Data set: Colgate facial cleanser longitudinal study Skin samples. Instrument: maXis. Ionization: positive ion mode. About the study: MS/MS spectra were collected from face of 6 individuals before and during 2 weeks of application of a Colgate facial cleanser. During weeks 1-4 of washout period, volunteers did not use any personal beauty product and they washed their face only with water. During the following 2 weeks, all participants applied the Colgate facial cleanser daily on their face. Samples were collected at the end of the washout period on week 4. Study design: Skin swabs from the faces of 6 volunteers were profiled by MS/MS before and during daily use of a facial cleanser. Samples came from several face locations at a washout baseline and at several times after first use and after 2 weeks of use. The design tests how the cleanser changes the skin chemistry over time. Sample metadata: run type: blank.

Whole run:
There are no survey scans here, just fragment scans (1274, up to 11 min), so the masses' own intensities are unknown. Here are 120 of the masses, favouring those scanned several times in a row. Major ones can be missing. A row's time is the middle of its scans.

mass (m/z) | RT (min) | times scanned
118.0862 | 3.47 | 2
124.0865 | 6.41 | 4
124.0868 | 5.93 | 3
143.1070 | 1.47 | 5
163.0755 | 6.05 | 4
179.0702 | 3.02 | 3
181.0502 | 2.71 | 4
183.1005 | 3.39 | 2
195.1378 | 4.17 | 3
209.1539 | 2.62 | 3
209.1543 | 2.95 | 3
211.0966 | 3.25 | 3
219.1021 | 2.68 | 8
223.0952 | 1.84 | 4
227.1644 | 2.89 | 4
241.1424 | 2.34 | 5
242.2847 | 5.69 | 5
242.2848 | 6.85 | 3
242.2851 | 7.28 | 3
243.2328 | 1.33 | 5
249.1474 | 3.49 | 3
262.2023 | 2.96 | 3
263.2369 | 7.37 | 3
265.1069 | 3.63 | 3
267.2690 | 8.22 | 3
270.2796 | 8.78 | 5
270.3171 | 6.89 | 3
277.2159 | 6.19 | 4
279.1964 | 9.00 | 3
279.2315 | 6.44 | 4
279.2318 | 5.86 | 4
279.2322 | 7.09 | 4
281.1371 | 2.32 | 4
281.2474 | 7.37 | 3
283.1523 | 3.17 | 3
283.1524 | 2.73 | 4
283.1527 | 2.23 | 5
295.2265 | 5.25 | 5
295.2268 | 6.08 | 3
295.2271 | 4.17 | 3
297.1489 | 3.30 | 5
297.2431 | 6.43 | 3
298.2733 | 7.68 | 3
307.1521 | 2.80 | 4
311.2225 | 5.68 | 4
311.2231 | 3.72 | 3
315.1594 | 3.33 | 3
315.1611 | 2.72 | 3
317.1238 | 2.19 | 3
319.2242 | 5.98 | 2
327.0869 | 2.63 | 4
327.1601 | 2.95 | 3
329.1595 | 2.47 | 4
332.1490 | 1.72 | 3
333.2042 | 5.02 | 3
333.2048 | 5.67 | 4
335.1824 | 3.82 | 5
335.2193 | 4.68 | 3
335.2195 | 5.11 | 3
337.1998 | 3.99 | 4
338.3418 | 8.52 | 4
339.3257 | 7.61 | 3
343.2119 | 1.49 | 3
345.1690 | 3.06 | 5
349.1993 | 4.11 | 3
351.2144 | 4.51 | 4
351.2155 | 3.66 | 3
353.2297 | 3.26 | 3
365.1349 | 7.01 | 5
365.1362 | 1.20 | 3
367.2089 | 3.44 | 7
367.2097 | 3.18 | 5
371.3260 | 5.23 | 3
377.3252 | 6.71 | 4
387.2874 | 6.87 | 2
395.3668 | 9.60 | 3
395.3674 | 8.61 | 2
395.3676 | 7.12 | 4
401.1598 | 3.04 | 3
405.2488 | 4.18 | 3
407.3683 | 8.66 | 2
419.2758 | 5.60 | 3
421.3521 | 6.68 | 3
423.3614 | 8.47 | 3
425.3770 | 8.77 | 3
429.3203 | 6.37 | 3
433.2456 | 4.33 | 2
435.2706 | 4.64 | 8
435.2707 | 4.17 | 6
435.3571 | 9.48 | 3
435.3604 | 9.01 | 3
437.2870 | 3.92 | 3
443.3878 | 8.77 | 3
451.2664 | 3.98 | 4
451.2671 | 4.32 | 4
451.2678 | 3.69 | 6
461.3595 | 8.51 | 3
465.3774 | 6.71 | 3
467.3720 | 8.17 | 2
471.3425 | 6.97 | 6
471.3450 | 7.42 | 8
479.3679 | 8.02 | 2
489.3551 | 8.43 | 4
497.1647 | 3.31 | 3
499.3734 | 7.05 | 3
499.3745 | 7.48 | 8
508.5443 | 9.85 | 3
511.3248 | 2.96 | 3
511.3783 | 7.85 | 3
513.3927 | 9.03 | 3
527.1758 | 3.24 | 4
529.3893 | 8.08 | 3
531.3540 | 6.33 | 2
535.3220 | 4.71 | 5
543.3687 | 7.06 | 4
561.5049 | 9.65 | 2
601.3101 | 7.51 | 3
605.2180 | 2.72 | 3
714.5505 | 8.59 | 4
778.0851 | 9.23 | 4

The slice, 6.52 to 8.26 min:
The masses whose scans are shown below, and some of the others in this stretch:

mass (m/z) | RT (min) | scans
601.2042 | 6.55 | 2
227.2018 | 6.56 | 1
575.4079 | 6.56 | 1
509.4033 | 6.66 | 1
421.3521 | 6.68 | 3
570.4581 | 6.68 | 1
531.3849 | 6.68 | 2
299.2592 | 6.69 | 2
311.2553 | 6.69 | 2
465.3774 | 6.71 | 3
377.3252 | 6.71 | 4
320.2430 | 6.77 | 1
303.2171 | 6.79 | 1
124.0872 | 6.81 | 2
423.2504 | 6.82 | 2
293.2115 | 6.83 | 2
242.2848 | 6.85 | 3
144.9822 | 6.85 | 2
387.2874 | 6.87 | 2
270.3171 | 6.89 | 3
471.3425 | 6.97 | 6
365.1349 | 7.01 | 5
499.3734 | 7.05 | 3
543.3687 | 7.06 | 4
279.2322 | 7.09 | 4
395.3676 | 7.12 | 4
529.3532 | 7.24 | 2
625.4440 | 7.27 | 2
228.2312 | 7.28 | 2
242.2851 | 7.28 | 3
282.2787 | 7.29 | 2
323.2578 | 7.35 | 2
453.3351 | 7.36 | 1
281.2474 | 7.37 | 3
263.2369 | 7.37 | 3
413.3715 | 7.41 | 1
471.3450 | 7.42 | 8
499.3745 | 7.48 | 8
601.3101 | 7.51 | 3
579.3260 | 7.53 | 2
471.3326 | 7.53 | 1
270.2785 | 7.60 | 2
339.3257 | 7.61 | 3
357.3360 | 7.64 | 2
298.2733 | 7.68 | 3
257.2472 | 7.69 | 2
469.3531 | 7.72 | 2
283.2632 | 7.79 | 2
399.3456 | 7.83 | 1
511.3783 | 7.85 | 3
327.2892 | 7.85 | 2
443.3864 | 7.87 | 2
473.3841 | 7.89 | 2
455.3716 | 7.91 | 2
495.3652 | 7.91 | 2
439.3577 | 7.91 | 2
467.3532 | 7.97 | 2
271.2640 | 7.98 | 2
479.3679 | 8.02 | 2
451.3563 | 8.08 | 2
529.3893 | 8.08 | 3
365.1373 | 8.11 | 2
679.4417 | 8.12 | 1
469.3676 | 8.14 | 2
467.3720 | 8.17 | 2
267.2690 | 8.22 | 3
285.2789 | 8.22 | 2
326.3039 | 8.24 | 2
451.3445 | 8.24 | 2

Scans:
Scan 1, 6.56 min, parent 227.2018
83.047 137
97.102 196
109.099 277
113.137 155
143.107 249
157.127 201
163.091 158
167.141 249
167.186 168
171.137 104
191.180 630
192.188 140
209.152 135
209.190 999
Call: Neutral losses: H2O to 209.190, 2 H2O to 191.180. Formula candidates: C14H27O2+, score 0.72. The first would be C14H26O2 as [M+H]+. Under C14H27O2+: fragments: 209.190 C14H25O+, 191.180 C14H23+, 171.137 C10H19O2+, 143.107 C8H15O2+, 97.102 C7H13+.

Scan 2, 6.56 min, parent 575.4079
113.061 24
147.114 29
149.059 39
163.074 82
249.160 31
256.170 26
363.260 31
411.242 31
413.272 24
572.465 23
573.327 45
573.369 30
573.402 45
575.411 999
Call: Not annotated.

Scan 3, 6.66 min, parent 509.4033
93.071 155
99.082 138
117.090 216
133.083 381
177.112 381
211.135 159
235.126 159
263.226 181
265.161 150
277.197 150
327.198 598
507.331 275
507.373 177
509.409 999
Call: Small ions: 99.082 C6H11O+, 93.071 C7H9+.

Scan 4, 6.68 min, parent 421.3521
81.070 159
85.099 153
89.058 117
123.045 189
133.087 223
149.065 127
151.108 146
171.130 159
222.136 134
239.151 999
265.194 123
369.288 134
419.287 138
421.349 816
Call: Tentative composition C23H49O6+.

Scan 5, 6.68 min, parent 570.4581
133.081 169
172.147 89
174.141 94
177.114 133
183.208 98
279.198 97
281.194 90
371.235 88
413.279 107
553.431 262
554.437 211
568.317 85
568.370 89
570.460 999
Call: Ion formula C29H64NO9+; adduct and structure open. A better scan would help confirm this.

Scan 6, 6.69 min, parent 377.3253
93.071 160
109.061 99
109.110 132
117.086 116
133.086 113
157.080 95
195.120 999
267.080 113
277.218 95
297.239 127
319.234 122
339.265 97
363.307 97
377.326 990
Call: Tentative composition C21H45O5+.

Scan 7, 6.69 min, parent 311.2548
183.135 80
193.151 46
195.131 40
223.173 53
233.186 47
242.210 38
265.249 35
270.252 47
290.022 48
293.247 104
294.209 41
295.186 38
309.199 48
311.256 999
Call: Tentative composition C19H35O3+. A better scan would help confirm this.

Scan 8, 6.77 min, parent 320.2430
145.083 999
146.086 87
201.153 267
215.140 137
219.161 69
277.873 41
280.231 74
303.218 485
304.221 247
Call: Tentative composition C16H34NO5+. This ion alone may not settle the call. Some main peaks are unassigned, so the spectrum may be mixed.

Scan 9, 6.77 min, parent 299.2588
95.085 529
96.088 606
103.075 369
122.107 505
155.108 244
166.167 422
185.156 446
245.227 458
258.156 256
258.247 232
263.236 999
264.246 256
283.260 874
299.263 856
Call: Neutral losses: 2 H2O to 263.236, 3 H2O to 245.227. Small ions: 95.085 C7H11+.

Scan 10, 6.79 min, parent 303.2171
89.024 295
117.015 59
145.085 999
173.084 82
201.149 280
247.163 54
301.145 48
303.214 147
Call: Tentative composition C16H31O5+. A better scan would help confirm this. Estimated probability 0.70.
Annotated peaks: 89.024: C3H5O3+ | 145.085: C7H13O3+ | 201.149: C11H21O3+ | 303.214: precursor

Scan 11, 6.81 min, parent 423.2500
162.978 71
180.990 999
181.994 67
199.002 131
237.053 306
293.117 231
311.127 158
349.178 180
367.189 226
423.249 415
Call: [M+H]+ of C20H39O7P, probably dibutyl 2-dibutoxyphosphorylbutanedioate, CCCCOC(=O)CC(C(=O)OCCCC)P(=O)(OCCCC)OCCCC. Estimated probability 0.75.
Annotated peaks: 162.978: C4H4O5P+ | 180.990: C4H6O6P+ | 237.053: C8H14O6P+ | 311.127: C12H24O7P+ | 349.178: C16H30O6P+ (loss of C4H10O) | 367.189: C16H32O7P+ (loss of C4H8) | 423.249: precursor
Possible structures for C20H39O7P [M+H]+ (probability): 0.75 dibutyl 2-dibutoxyphosphorylbutanedioate, CCCCOC(=O)CC(C(=O)OCCCC)P(=O)(OCCCC)OCCCC | 0.25 other

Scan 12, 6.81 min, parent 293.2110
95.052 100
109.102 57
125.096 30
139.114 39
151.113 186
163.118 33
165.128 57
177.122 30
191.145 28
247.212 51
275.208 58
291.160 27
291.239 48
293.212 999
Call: Tentative composition C18H29O3+.

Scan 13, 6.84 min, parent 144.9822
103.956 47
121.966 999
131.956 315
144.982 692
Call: Tentative composition C2H7ClO3P+. A better scan would help confirm this. Some main peaks are unassigned, so the spectrum may be mixed.

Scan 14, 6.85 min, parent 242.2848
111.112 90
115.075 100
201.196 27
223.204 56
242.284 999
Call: Tentative composition C16H36N+.

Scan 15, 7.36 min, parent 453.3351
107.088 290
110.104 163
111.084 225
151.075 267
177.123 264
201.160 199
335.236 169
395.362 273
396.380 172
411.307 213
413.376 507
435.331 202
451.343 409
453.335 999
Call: Tentative composition C30H45O3+. Some main peaks are unassigned, so the spectrum may be mixed.

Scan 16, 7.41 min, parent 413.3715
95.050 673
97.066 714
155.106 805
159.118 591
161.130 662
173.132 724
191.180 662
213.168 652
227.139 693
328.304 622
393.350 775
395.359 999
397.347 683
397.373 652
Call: Neutral losses: H2O to 395.359. Small ions: 173.132 C13H17+, 95.050 C6H7O+.

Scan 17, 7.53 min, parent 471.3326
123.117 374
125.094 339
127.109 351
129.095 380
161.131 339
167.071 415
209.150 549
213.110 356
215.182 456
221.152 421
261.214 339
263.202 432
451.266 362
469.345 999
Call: Small ions: 123.117 C9H15+.

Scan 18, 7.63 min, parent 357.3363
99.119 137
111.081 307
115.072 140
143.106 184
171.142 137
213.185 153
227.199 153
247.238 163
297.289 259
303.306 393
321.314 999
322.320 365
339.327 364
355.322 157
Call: Ion formula C22H45O3+; adduct and structure open. Estimated probability 0.93.
Annotated peaks: 111.081: C7H11O+ | 143.106: C8H15O2+ | 213.185: C13H25O2+ | 227.199: C14H27O2+ | 303.306: C22H39+ (loss of 3 H2O) | 321.314: C22H41O+ (loss of 2 H2O) | 339.327: C22H43O2+ (loss of H2O)

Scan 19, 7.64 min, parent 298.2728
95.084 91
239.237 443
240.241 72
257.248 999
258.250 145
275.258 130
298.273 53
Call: Ion formula C18H36NO2+; adduct and structure open. Estimated probability 0.95.
Annotated peaks: 95.084: C7H11+ | 239.237: C16H31O+ (loss of C2H5NO) | 257.248: C16H33O2+ (loss of C2H3N) | 298.273: precursor

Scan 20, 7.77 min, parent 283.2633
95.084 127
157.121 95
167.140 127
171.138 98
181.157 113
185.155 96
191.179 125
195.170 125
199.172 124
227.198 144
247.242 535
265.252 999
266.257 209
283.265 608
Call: Ion formula C18H35O2+; adduct and structure open. Estimated probability 1.00.
Annotated peaks: 95.084: C7H11+ | 157.121: C9H17O2+ | 171.138: C10H19O2+ | 181.157: C12H21O+ | 185.155: C11H21O2+ (loss of C7H14) | 227.198: C14H27O2+ (loss of C4H8) | 247.242: C18H31+ (loss of 2 H2O) | 265.252: C18H33O+ (loss of H2O) | 283.265: precursor

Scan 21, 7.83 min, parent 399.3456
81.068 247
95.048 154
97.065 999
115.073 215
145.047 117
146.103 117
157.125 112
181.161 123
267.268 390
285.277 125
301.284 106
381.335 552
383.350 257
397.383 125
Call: Ion formula C24H47O4+; adduct and structure open. Estimated probability 0.98.
Annotated peaks: 95.048: C6H7O+ | 97.065: C6H9O+ | 267.268: C18H35O+ | 285.277: C18H37O2+ | 381.335: C24H45O3+ (loss of H2O)

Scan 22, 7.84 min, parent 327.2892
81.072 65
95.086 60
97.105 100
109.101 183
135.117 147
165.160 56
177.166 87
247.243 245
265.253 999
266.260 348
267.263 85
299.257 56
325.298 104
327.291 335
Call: C20H39O3+; most likely C20H38O3 as [M+H]+. No structure assigned. Estimated probability 0.91.
Annotated peaks: 95.086: C7H11+ | 109.101: C8H13+ | 135.117: C10H15+ | 247.243: C18H31+ | 265.253: C18H33O+ (loss of C2H6O2) | 299.257: C18H35O3+ (loss of C2H4) | 327.291: precursor

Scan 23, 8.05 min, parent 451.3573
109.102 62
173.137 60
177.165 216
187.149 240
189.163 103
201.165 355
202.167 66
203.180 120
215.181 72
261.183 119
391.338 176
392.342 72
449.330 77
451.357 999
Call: Ion formula C31H47O2+; adduct and structure open. May be an in-source fragment. Estimated probability 0.95.
Annotated peaks: 109.102: C8H13+ | 177.165: C13H21+ | 187.149: C14H19+ | 189.163: C14H21+ | 201.165: C15H21+ | 203.180: C15H23+ | 215.181: C16H23+ | 261.183: C17H25O2+ | 391.338: C29H43+ (loss of C2H4O2) | 451.357: precursor

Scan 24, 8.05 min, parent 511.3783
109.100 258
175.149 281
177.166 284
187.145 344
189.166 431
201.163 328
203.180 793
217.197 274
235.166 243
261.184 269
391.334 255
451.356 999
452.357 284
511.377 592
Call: Ion formula C33H51O4+; adduct and structure open. Estimated probability 0.95.
Annotated peaks: 175.149: C13H19+ | 201.163: C15H21+ | 203.180: C15H23+ | 217.197: C16H25+ | 261.184: C17H25O2+ | 391.334: C29H43+ | 451.356: C31H47O2+ (loss of C2H4O2)

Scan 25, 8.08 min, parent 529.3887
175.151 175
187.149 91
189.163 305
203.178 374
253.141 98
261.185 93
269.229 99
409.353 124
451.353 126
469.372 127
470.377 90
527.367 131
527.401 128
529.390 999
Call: C33H53O5+; most likely C33H52O5 as [M+H]+. No structure assigned. Estimated probability 0.92. Class: Prenol lipids.
Annotated peaks: 187.149: C14H19+ | 189.163: C14H21+ | 203.178: C15H23+ | 253.141: C14H21O4+ | 261.185: C17H25O2+ | 451.353: C31H47O2+ (loss of C2H6O3) | 529.390: precursor

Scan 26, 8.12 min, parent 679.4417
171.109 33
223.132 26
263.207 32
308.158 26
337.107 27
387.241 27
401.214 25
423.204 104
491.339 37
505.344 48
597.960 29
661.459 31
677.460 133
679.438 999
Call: Tentative composition C36H64NaO10+. This ion alone may not settle the call.

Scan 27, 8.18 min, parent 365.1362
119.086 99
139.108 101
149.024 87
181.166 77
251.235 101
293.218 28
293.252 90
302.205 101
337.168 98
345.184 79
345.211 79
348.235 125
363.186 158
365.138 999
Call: Tentative composition C20H22NaO5+. A better scan would help confirm this.

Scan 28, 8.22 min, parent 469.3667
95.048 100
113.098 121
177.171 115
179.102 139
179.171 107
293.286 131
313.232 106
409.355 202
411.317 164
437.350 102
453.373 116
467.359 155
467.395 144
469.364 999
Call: Tentative composition C31H49O3+.

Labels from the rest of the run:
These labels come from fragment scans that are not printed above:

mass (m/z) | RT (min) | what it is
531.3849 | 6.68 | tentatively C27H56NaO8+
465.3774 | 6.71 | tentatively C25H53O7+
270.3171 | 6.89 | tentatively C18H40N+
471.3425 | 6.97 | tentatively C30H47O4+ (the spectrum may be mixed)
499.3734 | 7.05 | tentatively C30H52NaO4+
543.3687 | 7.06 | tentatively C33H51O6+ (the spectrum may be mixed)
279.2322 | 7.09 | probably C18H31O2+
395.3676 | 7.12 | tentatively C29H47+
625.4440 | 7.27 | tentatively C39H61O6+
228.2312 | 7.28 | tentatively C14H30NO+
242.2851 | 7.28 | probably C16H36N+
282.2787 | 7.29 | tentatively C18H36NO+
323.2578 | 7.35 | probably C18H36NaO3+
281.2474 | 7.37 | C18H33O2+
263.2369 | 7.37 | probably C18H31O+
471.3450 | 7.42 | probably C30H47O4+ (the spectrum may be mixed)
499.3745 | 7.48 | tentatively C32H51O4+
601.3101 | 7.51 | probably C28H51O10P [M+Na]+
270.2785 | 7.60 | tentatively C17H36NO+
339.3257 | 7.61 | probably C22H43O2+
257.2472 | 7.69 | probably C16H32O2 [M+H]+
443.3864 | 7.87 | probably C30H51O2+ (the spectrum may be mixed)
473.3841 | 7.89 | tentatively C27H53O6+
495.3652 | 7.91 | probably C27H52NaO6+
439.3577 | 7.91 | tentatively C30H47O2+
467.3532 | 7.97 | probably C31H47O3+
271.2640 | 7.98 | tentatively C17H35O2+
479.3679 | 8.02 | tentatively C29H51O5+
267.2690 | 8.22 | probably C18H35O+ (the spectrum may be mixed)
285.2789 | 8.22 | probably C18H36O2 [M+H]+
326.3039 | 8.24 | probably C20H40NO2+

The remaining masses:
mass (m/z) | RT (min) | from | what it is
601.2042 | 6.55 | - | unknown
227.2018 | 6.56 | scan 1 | unknown
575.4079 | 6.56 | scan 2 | unknown
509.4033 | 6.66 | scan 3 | unknown
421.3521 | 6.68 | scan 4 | tentatively C23H49O6+
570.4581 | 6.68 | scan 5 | probably C29H64NO9+
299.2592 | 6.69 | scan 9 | unknown
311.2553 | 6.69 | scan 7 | tentatively C19H35O3+
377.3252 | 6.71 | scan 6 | tentatively C21H45O5+
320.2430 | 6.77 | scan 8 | tentatively C16H34NO5+ (the spectrum may be mixed)
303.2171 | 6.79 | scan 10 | tentatively C16H31O5+
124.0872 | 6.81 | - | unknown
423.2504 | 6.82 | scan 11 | likely dibutyl 2-dibutoxyphosphorylbutanedioate, C20H39O7P [M+H]+, usually a lab contaminant
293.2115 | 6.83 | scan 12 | tentatively C18H29O3+
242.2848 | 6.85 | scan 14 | tentatively C16H36N+
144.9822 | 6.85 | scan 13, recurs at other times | tentatively C2H7ClO3P+ (the spectrum may be mixed) (perhaps background, or a peak's tail)
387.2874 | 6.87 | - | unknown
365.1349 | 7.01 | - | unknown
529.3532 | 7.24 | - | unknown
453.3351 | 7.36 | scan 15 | tentatively C30H45O3+ (the spectrum may be mixed)
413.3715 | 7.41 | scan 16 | unknown
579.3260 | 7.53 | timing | probably [M+H]+ of the molecule that gives 601.3101 (C28H51O10P)
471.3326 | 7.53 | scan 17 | unknown
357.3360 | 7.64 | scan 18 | C22H45O3+
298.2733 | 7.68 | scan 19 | C18H36NO2+
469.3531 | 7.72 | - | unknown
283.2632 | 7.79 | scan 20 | C18H35O2+
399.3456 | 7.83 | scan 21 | C24H47O4+
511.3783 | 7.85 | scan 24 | C33H51O4+
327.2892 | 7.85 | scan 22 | probably C20H38O3 [M+H]+
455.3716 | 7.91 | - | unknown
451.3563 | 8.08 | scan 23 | C31H47O2+
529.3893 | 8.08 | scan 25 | probably C33H52O5 [M+H]+
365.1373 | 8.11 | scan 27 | tentatively C20H22NaO5+
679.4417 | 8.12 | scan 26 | tentatively C36H64NaO10+
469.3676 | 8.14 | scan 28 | tentatively C31H49O3+
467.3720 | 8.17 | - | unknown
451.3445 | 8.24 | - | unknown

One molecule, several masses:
- At 7.51 min, 2 masses probably come from one molecule, C28H51O10P: 601.3101 [M+Na]+ and 579.3260 [M+H]+.